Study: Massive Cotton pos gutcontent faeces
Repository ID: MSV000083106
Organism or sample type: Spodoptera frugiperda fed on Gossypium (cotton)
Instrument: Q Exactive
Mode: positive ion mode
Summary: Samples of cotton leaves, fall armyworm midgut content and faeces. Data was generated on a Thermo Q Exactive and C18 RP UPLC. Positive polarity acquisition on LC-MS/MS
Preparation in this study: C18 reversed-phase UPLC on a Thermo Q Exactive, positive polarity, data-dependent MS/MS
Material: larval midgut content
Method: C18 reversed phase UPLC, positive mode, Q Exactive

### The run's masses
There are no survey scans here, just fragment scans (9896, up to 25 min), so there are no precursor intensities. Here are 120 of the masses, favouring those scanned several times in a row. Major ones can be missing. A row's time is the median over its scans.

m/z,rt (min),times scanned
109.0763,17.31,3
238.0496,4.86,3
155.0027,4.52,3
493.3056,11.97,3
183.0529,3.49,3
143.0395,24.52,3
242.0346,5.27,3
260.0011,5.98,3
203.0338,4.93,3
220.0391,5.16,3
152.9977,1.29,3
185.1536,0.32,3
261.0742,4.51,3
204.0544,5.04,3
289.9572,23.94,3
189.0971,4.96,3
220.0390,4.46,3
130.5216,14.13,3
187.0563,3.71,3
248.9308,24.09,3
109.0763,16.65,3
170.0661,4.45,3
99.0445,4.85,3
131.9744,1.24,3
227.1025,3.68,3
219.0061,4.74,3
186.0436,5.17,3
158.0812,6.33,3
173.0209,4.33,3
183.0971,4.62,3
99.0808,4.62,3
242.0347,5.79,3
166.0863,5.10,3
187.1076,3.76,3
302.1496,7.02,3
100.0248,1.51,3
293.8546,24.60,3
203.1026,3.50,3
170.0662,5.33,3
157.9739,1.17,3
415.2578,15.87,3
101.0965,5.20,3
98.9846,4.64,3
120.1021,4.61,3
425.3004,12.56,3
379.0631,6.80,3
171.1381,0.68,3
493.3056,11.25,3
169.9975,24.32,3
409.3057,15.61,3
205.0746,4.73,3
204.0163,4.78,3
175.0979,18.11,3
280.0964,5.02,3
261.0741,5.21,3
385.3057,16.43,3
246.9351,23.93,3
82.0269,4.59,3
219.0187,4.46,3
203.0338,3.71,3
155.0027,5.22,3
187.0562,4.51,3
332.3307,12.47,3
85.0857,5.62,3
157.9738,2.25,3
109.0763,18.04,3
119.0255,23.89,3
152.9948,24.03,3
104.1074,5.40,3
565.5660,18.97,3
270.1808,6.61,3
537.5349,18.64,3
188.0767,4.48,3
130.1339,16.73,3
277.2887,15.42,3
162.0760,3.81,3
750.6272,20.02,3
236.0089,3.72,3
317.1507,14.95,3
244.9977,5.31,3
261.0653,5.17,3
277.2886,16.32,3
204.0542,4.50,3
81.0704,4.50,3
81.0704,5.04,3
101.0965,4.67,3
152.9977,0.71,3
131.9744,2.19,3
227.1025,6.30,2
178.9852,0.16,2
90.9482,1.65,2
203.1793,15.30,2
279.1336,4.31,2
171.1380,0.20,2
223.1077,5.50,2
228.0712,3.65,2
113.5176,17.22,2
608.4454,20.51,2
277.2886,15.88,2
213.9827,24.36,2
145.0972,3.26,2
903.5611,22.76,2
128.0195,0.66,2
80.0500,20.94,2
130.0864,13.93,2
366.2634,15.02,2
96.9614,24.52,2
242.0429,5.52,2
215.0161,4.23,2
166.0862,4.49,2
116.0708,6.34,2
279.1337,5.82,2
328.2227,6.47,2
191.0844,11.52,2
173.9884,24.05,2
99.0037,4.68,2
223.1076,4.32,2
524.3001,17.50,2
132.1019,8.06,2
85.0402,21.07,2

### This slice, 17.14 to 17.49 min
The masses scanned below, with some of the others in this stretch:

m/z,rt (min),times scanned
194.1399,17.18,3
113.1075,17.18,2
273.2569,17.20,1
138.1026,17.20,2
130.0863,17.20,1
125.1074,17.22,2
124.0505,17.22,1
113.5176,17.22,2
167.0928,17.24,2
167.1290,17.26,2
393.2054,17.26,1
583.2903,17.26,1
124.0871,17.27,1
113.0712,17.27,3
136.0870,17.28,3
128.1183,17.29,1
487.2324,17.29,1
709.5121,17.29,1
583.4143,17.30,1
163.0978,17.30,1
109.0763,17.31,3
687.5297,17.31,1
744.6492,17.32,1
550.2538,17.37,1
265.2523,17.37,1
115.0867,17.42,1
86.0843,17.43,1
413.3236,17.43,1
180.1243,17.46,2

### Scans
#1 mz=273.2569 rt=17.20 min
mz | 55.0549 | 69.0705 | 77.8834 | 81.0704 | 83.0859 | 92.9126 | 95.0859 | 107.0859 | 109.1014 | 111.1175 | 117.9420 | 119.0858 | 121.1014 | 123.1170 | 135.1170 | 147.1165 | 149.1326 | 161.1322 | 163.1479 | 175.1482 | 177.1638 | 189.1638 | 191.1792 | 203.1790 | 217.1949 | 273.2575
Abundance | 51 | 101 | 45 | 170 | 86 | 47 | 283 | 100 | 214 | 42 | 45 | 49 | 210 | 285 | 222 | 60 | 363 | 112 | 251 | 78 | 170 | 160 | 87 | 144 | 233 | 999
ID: Ion formula C20H33+; adduct and structure open.
Peak formulas, by exact mass:
  55.0549: C4H7+
  69.0705: C5H9+
  81.0704: C6H9+
  83.0859: C6H11+
  95.0859: C7H11+
  107.0859: C8H11+
  109.1014: C8H13+
  111.1175: C8H15+
  119.0858: C9H11+
  121.1014: C9H13+
  123.1170: C9H15+
  135.1170: C10H15+
  147.1165: C11H15+
  149.1326: C11H17+
  161.1322: C12H17+
  163.1479: C12H19+
  175.1482: C13H19+ loss of C7H14
  177.1638: C13H21+ loss of C7H12
  189.1638: C14H21+ loss of C6H12
  191.1792: C14H23+ loss of C6H10
  203.1790: C15H23+ loss of C5H10
  217.1949: C16H25+ loss of C4H8
  273.2575: C20H33+ (precursor)

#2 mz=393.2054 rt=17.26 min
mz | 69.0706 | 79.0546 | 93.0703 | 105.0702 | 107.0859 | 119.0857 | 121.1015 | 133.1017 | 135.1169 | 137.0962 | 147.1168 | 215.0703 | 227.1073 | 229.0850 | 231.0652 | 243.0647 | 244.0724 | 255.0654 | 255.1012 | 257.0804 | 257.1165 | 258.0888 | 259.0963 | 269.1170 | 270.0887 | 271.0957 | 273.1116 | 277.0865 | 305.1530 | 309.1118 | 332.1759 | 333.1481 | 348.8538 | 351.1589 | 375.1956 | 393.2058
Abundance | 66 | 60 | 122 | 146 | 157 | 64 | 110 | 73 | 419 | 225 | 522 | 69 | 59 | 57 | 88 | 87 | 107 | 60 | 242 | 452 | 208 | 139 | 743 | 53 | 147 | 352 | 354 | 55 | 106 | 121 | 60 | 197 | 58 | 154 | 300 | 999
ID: Ion formula C25H29O4+; adduct and structure open.
Peak formulas, by exact mass:
  69.0706: C5H9+
  79.0546: C6H7+
  93.0703: C7H9+
  105.0702: C8H9+
  107.0859: C8H11+
  119.0857: C9H11+
  121.1015: C9H13+
  133.1017: C10H13+
  135.1169: C10H15+
  137.0962: C9H13O+
  147.1168: C11H15+
  215.0703: C13H11O3+
  227.1073: C15H15O2+
  231.0652: C13H11O4+
  255.0654: C15H11O4+
  258.0888: C15H14O4+•
  259.0963: C15H15O4+
  269.1170: C17H17O3+
  270.0887: C16H14O4+•
  277.0865: C18H13O3+
  309.1118: C19H17O4+ loss of C6H12
  333.1481: C22H21O3+ loss of C3H8O
  351.1589: C22H23O4+ loss of C3H6
  375.1956: C25H27O3+ loss of H2O
  393.2058: C25H29O4+ (precursor)

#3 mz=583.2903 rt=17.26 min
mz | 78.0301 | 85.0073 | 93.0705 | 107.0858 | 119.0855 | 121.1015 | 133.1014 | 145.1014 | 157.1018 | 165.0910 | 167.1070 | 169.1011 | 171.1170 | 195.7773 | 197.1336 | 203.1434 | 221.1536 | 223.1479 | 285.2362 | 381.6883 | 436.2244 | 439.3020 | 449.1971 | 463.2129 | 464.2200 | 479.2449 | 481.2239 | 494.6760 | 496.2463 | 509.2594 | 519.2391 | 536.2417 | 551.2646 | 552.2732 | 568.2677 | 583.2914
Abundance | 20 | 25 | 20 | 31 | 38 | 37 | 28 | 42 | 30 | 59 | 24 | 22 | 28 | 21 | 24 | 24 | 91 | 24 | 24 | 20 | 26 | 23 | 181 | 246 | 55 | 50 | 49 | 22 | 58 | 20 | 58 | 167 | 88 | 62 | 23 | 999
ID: Best ion formula, uncertain: C34H39N4O5+.
Peak formulas, by exact mass:
  93.0705: C7H9+
  107.0858: C8H11+
  119.0855: C9H11+
  121.1015: C9H13+
  133.1014: C10H13+
  145.1014: C11H13+
  157.1018: C12H13+
  165.0910: C10H13O2+
  167.1070: C10H15O2+
  169.1011: C13H13+
  171.1170: C13H15+
  197.1336: C15H17+
  203.1434: C14H19O+
  221.1536: C14H21O2+
  223.1479: C17H19+
  436.2244: C25H30N3O4+
  439.3020: C32H39O+
  449.1971: C28H25N4O2+
  463.2129: C29H27N4O2+
  464.2200: C26H30N3O5+
  479.2449: C30H31N4O2+
  481.2239: C29H29N4O3+
  496.2463: C30H32N4O3+•
  519.2391: C32H31N4O3+
  536.2417: C32H32N4O4+•
  551.2646: C33H35N4O4+ loss of CH4O
  552.2732: C33H36N4O4+•
  583.2914: C34H39N4O5+ (precursor)

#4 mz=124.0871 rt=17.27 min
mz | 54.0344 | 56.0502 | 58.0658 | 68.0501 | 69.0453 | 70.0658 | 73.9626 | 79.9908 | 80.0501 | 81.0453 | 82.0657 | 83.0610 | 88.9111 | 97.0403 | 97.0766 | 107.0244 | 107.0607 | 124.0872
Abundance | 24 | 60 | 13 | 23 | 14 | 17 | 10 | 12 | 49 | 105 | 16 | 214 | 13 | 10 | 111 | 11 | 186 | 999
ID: Ion formula C6H10N3+; adduct and structure open.
Peak formulas, by exact mass:
  54.0344: C3H4N+ loss of C3H6N2
  56.0502: C3H6N+ loss of C3H4N2
  58.0658: C3H8N+ loss of C3H2N2
  68.0501: C4H6N+ loss of C2H4N2
  69.0453: C3H5N2+ loss of C3H5N
  70.0658: C4H8N+ loss of C2H2N2
  80.0501: C5H6N+ loss of CH4N2
  81.0453: C4H5N2+ loss of C2H5N
  82.0657: C5H8N+ loss of CH2N2
  83.0610: C4H7N2+ loss of C2H3N
  97.0766: C5H9N2+ loss of HCN
  107.0607: C6H7N2+ loss of NH3
  124.0872: C6H10N3+ (precursor)

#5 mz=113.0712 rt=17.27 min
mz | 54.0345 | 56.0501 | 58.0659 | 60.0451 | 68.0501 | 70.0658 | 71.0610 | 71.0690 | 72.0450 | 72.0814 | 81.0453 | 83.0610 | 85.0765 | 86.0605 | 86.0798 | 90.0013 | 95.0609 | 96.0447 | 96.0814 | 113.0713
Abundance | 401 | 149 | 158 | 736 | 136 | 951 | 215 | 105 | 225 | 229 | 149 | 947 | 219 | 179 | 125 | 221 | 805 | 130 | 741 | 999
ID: Ion formula C5H9N2O+; adduct and structure open.
Peak formulas, by exact mass:
  54.0345: C3H4N+ loss of C2H5NO
  56.0501: C3H6N+ loss of C2H3NO
  58.0659: C3H8N+ loss of C2HNO
  60.0451: C2H6NO+ loss of C3H3N
  68.0501: C4H6N+ loss of CH3NO
  70.0658: C4H8N+ loss of HNCO
  71.0610: C3H7N2+ loss of C2H2O
  72.0450: C3H6NO+ loss of C2H3N
  81.0453: C4H5N2+ loss of CH4O
  83.0610: C4H7N2+ loss of CH2O
  85.0765: C4H9N2+ loss of CO
  86.0605: C4H8NO+ loss of HCN
  95.0609: C5H7N2+ loss of H2O
  96.0447: C5H6NO+ loss of NH3
  113.0713: C5H9N2O+ (precursor)

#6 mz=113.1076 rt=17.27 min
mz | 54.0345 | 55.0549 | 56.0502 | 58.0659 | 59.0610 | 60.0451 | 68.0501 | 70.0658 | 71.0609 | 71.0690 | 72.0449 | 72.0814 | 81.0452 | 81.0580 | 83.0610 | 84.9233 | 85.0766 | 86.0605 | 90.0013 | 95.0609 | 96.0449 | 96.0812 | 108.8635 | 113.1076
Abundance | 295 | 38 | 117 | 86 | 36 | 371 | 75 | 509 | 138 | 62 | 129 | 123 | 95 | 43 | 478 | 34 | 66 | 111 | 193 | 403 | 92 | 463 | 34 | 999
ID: Ion formula C6H13N2+; adduct and structure open. May be an in-source fragment.
Peak formulas, by exact mass:
  54.0345: C3H4N+ loss of C3H9N
  55.0549: C4H7+ loss of C2H6N2
  56.0502: C3H6N+ loss of C3H7N
  58.0659: C3H8N+ loss of C3H5N
  59.0610: C2H7N2+ loss of C4H6
  68.0501: C4H6N+ loss of C2H7N
  70.0658: C4H8N+ loss of C2H5N
  71.0609: C3H7N2+ loss of C3H6
  72.0814: C4H10N+ loss of C2H3N
  83.0610: C4H7N2+ loss of C2H6
  85.0766: C4H9N2+ loss of C2H4
  96.0812: C6H10N+ loss of NH3
  113.1076: C6H13N2+ (precursor)

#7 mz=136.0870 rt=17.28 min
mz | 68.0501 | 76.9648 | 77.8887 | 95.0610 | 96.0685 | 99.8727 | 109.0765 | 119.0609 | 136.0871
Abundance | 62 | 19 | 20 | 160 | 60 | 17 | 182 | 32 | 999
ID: Ion formula C7H10N3+; adduct and structure open.
Peak formulas, by exact mass:
  68.0501: C4H6N+ loss of C3H4N2
  95.0610: C5H7N2+ loss of C2H3N
  109.0765: C6H9N2+ loss of HCN
  119.0609: C7H7N2+ loss of NH3
  136.0871: C7H10N3+ (precursor)

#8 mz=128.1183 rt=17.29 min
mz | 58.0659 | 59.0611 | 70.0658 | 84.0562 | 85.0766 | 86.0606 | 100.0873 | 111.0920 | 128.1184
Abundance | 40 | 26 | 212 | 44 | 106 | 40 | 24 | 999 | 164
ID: Ion formula C6H14N3+; adduct and structure open.
Peak formulas, by exact mass:
  58.0659: C3H8N+ loss of C3H6N2
  70.0658: C4H8N+ loss of C2H6N2
  84.0562: C3H6N3+ loss of C3H8
  85.0766: C4H9N2+ loss of C2H5N
  111.0920: C6H11N2+ loss of NH3
  128.1184: C6H14N3+ (precursor)

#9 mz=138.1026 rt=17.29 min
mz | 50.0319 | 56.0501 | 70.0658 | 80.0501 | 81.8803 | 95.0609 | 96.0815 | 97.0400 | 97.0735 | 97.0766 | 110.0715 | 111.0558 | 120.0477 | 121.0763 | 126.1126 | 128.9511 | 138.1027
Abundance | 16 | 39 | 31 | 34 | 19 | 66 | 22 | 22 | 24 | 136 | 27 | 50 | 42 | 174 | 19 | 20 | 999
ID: Ion formula C7H12N3+; adduct and structure open.
Peak formulas, by exact mass:
  56.0501: C3H6N+ loss of C4H6N2
  70.0658: C4H8N+ loss of C3H4N2
  80.0501: C5H6N+ loss of C2H6N2
  95.0609: C5H7N2+ loss of C2H5N
  96.0815: C6H10N+ loss of CH2N2
  97.0766: C5H9N2+ loss of C2H3N
  110.0715: C5H8N3+ loss of C2H4
  121.0763: C7H9N2+ loss of NH3
  138.1027: C7H12N3+ (precursor)

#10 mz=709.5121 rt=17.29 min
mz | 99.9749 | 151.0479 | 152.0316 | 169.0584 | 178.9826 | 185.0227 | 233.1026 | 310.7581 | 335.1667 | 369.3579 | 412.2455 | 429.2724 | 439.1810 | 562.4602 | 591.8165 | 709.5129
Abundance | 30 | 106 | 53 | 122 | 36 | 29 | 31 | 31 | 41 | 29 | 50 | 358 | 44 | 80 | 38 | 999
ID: C41H70N2NaO6+; most likely C41H70N2O6 as [M+Na]+. No structure assigned. Class: Carboxylic acids and derivatives.
Peak formulas, by exact mass:
  151.0479: C5H8N2NaO2+
  152.0316: C5H7NNaO3+
  169.0584: C5H10N2NaO3+
  233.1026: C10H17O6+
  412.2455: C23H35NNaO4+
  429.2724: C23H38N2NaO4+
  562.4602: C36H61NNaO2+
  709.5129: C41H70N2NaO6+ (precursor)
Possible structures for C41H70N2O6 [M+Na]+ (probability):
  0.11 CCCCCC=CCC=CCCCCCCCC(=O)OC(C)CCCC=CCC=CCCCCCCCC(=O)NC(CCC(N)=O)C(=O)O
  0.04 CCCCCC=CCC=CCCCCCCCC(=O)OC(C=CCC=CCCCCC)CCCCCCC(=O)NC(CCC(N)=O)C(=O)O (in silico)
  0.85 none of these

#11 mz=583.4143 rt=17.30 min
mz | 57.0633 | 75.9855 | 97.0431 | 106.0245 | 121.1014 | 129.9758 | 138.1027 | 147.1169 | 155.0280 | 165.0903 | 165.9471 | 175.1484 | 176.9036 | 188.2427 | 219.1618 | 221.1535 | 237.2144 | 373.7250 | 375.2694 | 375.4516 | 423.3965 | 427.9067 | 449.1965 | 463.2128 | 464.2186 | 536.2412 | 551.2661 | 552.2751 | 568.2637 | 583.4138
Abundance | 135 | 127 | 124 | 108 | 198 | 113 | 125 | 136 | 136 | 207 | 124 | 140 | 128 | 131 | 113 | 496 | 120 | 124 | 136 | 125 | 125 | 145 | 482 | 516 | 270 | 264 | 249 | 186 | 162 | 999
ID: Low-mass fragments fit 147.1169 C11H15+, 138.1027 C7H12N3+, 121.1014 C9H13+. Formula: undetermined. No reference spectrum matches.

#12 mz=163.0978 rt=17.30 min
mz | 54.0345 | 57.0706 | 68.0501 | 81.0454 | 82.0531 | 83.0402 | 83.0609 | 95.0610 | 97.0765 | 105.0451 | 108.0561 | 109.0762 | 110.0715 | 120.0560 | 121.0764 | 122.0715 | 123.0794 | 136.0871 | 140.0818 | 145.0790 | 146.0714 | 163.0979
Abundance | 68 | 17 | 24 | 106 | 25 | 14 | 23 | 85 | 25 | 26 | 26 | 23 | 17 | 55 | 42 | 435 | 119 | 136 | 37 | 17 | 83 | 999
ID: Ion formula C8H11N4+; adduct and structure open.
Peak formulas, by exact mass:
  54.0345: C3H4N+
  68.0501: C4H6N+ loss of C4H5N3
  81.0454: C4H5N2+ loss of C4H6N2
  83.0609: C4H7N2+ loss of C4H4N2
  95.0610: C5H7N2+ loss of C3H4N2
  97.0765: C5H9N2+ loss of C3H2N2
  105.0451: C6H5N2+ loss of C2H6N2
  108.0561: C5H6N3+ loss of C3H5N
  109.0762: C6H9N2+ loss of C2H2N2
  120.0560: C6H6N3+ loss of C2H5N
  121.0764: C7H9N2+ loss of CH2N2
  122.0715: C6H8N3+ loss of C2H3N
  123.0794: C6H9N3+•
  136.0871: C7H10N3+ loss of HCN
  146.0714: C8H8N3+ loss of NH3
  163.0979: C8H11N4+ (precursor)

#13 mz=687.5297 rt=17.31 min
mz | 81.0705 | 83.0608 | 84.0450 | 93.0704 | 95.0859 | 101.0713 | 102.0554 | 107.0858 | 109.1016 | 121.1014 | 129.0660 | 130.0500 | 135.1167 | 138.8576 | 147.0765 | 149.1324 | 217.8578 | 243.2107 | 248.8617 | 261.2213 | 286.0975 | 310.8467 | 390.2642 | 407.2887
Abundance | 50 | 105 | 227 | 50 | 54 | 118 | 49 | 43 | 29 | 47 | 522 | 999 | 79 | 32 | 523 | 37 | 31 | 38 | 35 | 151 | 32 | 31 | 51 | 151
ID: Appears at about the same time as scan 10, and the two masses fit one molecule, C41H70N2O6, as [M+Na]+ there and [M+H]+ here. Tentatively CCCCCC=CCC=CCCCCCCCC(=O)OC(C)CCCC=CCC=CCCCCCCCC(=O)NC(CCC(N)=O)C(=O)O or a related isomer (C41H70N2O6, [M+H]+). Class: Carboxylic acids and derivatives.
Peak formulas, by exact mass:
  81.0705: C6H9+
  83.0608: C4H7N2+
  84.0450: C4H6NO+
  93.0704: C7H9+
  95.0859: C7H11+
  101.0713: C4H9N2O+
  102.0554: C4H8NO2+
  107.0858: C8H11+
  121.1014: C9H13+
  129.0660: C5H9N2O2+
  130.0500: C5H8NO3+
  135.1167: C10H15+
  147.0765: C5H11N2O3+
  261.2213: C18H29O+
  390.2642: C23H36NO4+
Possible structures for C41H70N2O6 [M+H]+ (probability):
  0.42 CCCCCC=CCC=CCCCCCCCC(=O)OC(C)CCCC=CCC=CCCCCCCCC(=O)NC(CCC(N)=O)C(=O)O
  0.04 CCCCCC=CCC=CCCCCCCCC(=O)OC(C=CCC=CCCCCC)CCCCCCC(=O)NC(CCC(N)=O)C(=O)O (in silico)
  0.54 none of these

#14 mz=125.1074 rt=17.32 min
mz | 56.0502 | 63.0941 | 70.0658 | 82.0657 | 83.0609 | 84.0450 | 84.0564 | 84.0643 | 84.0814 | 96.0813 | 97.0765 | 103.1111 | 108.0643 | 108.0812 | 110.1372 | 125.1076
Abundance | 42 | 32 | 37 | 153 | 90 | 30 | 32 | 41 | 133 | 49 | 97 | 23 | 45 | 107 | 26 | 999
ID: Ion formula C7H13N2+; adduct and structure open.
Peak formulas, by exact mass:
  56.0502: C3H6N+ loss of C4H7N
  70.0658: C4H8N+ loss of C3H5N
  82.0657: C5H8N+ loss of C2H5N
  83.0609: C4H7N2+ loss of C3H6
  84.0814: C5H10N+ loss of C2H3N
  96.0813: C6H10N+ loss of CH3N
  97.0765: C5H9N2+ loss of C2H4
  108.0812: C7H10N+ loss of NH3
  125.1076: C7H13N2+ (precursor)

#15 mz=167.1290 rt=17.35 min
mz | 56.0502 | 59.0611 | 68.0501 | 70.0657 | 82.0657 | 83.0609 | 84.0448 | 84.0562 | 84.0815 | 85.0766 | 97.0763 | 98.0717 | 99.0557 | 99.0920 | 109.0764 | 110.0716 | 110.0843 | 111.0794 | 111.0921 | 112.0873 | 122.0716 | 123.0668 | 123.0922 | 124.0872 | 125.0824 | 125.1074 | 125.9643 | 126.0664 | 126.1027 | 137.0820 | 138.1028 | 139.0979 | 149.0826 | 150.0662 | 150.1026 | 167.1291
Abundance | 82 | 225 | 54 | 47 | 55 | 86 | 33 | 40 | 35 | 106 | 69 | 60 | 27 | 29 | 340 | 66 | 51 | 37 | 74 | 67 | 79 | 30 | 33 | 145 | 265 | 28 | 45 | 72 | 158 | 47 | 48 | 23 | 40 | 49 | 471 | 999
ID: Ion formula C8H15N4+; adduct and structure open.
Peak formulas, by exact mass:
  56.0502: C3H6N+
  59.0611: C2H7N2+
  68.0501: C4H6N+ loss of C4H9N3
  70.0657: C4H8N+ loss of C4H7N3
  82.0657: C5H8N+ loss of C3H7N3
  83.0609: C4H7N2+ loss of C4H8N2
  84.0562: C3H6N3+ loss of C5H9N
  84.0815: C5H10N+ loss of C3H5N3
  85.0766: C4H9N2+ loss of C4H6N2
  97.0763: C5H9N2+ loss of C3H6N2
  98.0717: C4H8N3+ loss of C4H7N
  99.0920: C5H11N2+ loss of C3H4N2
  109.0764: C6H9N2+ loss of C2H6N2
  110.0716: C5H8N3+ loss of C3H7N
  111.0921: C6H11N2+ loss of C2H4N2
  112.0873: C5H10N3+ loss of C3H5N
  122.0716: C6H8N3+ loss of C2H7N
  123.0668: C5H7N4+ loss of C3H8
  123.0922: C7H11N2+ loss of CH4N2
  124.0872: C6H10N3+ loss of C2H5N
  125.0824: C5H9N4+ loss of C3H6
  125.1074: C7H13N2+ loss of CH2N2
  126.1027: C6H12N3+ loss of C2H3N
  137.0820: C6H9N4+ loss of C2H6
  138.1028: C7H12N3+ loss of CH3N
  139.0979: C6H11N4+ loss of C2H4
  150.1026: C8H12N3+ loss of NH3
  167.1291: C8H15N4+ (precursor)

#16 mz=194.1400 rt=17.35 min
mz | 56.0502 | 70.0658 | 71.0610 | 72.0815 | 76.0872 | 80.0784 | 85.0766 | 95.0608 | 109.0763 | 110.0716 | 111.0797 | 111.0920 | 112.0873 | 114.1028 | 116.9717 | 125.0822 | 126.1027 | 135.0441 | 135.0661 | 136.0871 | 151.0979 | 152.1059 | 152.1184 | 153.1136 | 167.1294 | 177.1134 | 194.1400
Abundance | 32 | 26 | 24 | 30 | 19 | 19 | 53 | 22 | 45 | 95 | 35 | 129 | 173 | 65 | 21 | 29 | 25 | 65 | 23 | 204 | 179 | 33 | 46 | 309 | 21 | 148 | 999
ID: Ion formula C9H16N5+; adduct and structure open.
Peak formulas, by exact mass:
  56.0502: C3H6N+
  70.0658: C4H8N+
  71.0610: C3H7N2+
  72.0815: C4H10N+
  85.0766: C4H9N2+
  95.0608: C5H7N2+ loss of C4H9N3
  109.0763: C6H9N2+ loss of C3H7N3
  110.0716: C5H8N3+ loss of C4H8N2
  111.0920: C6H11N2+ loss of C3H5N3
  112.0873: C5H10N3+ loss of C4H6N2
  114.1028: C5H12N3+ loss of C4H4N2
  125.0822: C5H9N4+ loss of C4H7N
  126.1027: C6H12N3+ loss of C3H4N2
  135.0661: C6H7N4+ loss of C3H9N
  136.0871: C7H10N3+ loss of C2H6N2
  151.0979: C7H11N4+ loss of C2H5N
  152.1059: C7H12N4+•
  152.1184: C8H14N3+ loss of CH2N2
  153.1136: C7H13N4+ loss of C2H3N
  167.1294: C8H15N4+ loss of HCN
  194.1400: C9H16N5+ (precursor)

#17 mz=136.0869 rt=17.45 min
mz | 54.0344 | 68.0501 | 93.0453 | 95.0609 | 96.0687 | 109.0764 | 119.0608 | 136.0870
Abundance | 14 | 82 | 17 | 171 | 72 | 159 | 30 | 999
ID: Ion formula C7H10N3+; adduct and structure open. May be an in-source fragment.
Peak formulas, by exact mass:
  54.0344: C3H4N+ loss of C4H6N2
  68.0501: C4H6N+ loss of C3H4N2
  93.0453: C5H5N2+ loss of C2H5N
  95.0609: C5H7N2+ loss of C2H3N
  109.0764: C6H9N2+ loss of HCN
  119.0608: C7H7N2+ loss of NH3
  136.0870: C7H10N3+ (precursor)

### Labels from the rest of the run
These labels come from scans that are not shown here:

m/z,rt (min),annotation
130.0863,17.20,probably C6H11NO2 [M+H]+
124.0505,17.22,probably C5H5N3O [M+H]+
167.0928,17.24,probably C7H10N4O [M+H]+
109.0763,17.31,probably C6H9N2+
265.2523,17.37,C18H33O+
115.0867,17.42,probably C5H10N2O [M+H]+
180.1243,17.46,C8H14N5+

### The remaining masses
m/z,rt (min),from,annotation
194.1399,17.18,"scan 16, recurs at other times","C9H16N5+ (perhaps background, or a peak's tail)"
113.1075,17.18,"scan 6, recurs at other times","C6H13N2+ (perhaps background, or a peak's tail)"
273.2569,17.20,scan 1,C20H33+
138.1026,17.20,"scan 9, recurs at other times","C7H12N3+ (perhaps background, or a peak's tail)"
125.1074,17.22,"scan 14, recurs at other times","C7H13N2+ (perhaps background, or a peak's tail)"
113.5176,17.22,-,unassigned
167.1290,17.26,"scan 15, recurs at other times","C8H15N4+ (perhaps background, or a peak's tail)"
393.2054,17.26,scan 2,C25H29O4+
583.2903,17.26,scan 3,tentatively C34H39N4O5+
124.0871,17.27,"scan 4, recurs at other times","C6H10N3+ (perhaps background, or a peak's tail)"
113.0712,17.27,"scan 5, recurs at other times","C5H9N2O+ (perhaps background, or a peak's tail)"
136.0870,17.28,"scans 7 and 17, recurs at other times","C7H10N3+ (perhaps background, or a peak's tail)"
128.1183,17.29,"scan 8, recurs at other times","C6H14N3+ (perhaps background, or a peak's tail)"
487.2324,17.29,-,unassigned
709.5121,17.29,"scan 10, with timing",probably [M+Na]+ of the molecule that gives 687.5297 (C41H70N2O6)
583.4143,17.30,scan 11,unassigned
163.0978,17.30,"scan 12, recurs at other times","C8H11N4+ (perhaps background, or a peak's tail)"
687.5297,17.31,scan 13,"tentatively CCCCCC=CCC=CCCCCCCCC(=O)OC(C)CCCC=CCC=CCCCCCCCC(=O)NC(CCC(N)=O)C(=O)O or an isomer, C41H70N2O6 [M+H]+"
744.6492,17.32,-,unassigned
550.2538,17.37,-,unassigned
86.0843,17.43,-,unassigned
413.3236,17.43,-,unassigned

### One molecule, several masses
- At 17.31 min, 2 masses probably come from one molecule, tentatively CCCCCC=CCC=CCCCCCCCC(=O)OC(C)CCCC=CCC=CCCCCCCCC(=O)NC(CCC(N)=O)C(=O)O or an isomer (C41H70N2O6): 687.5297 [M+H]+ and 709.5121 [M+Na]+.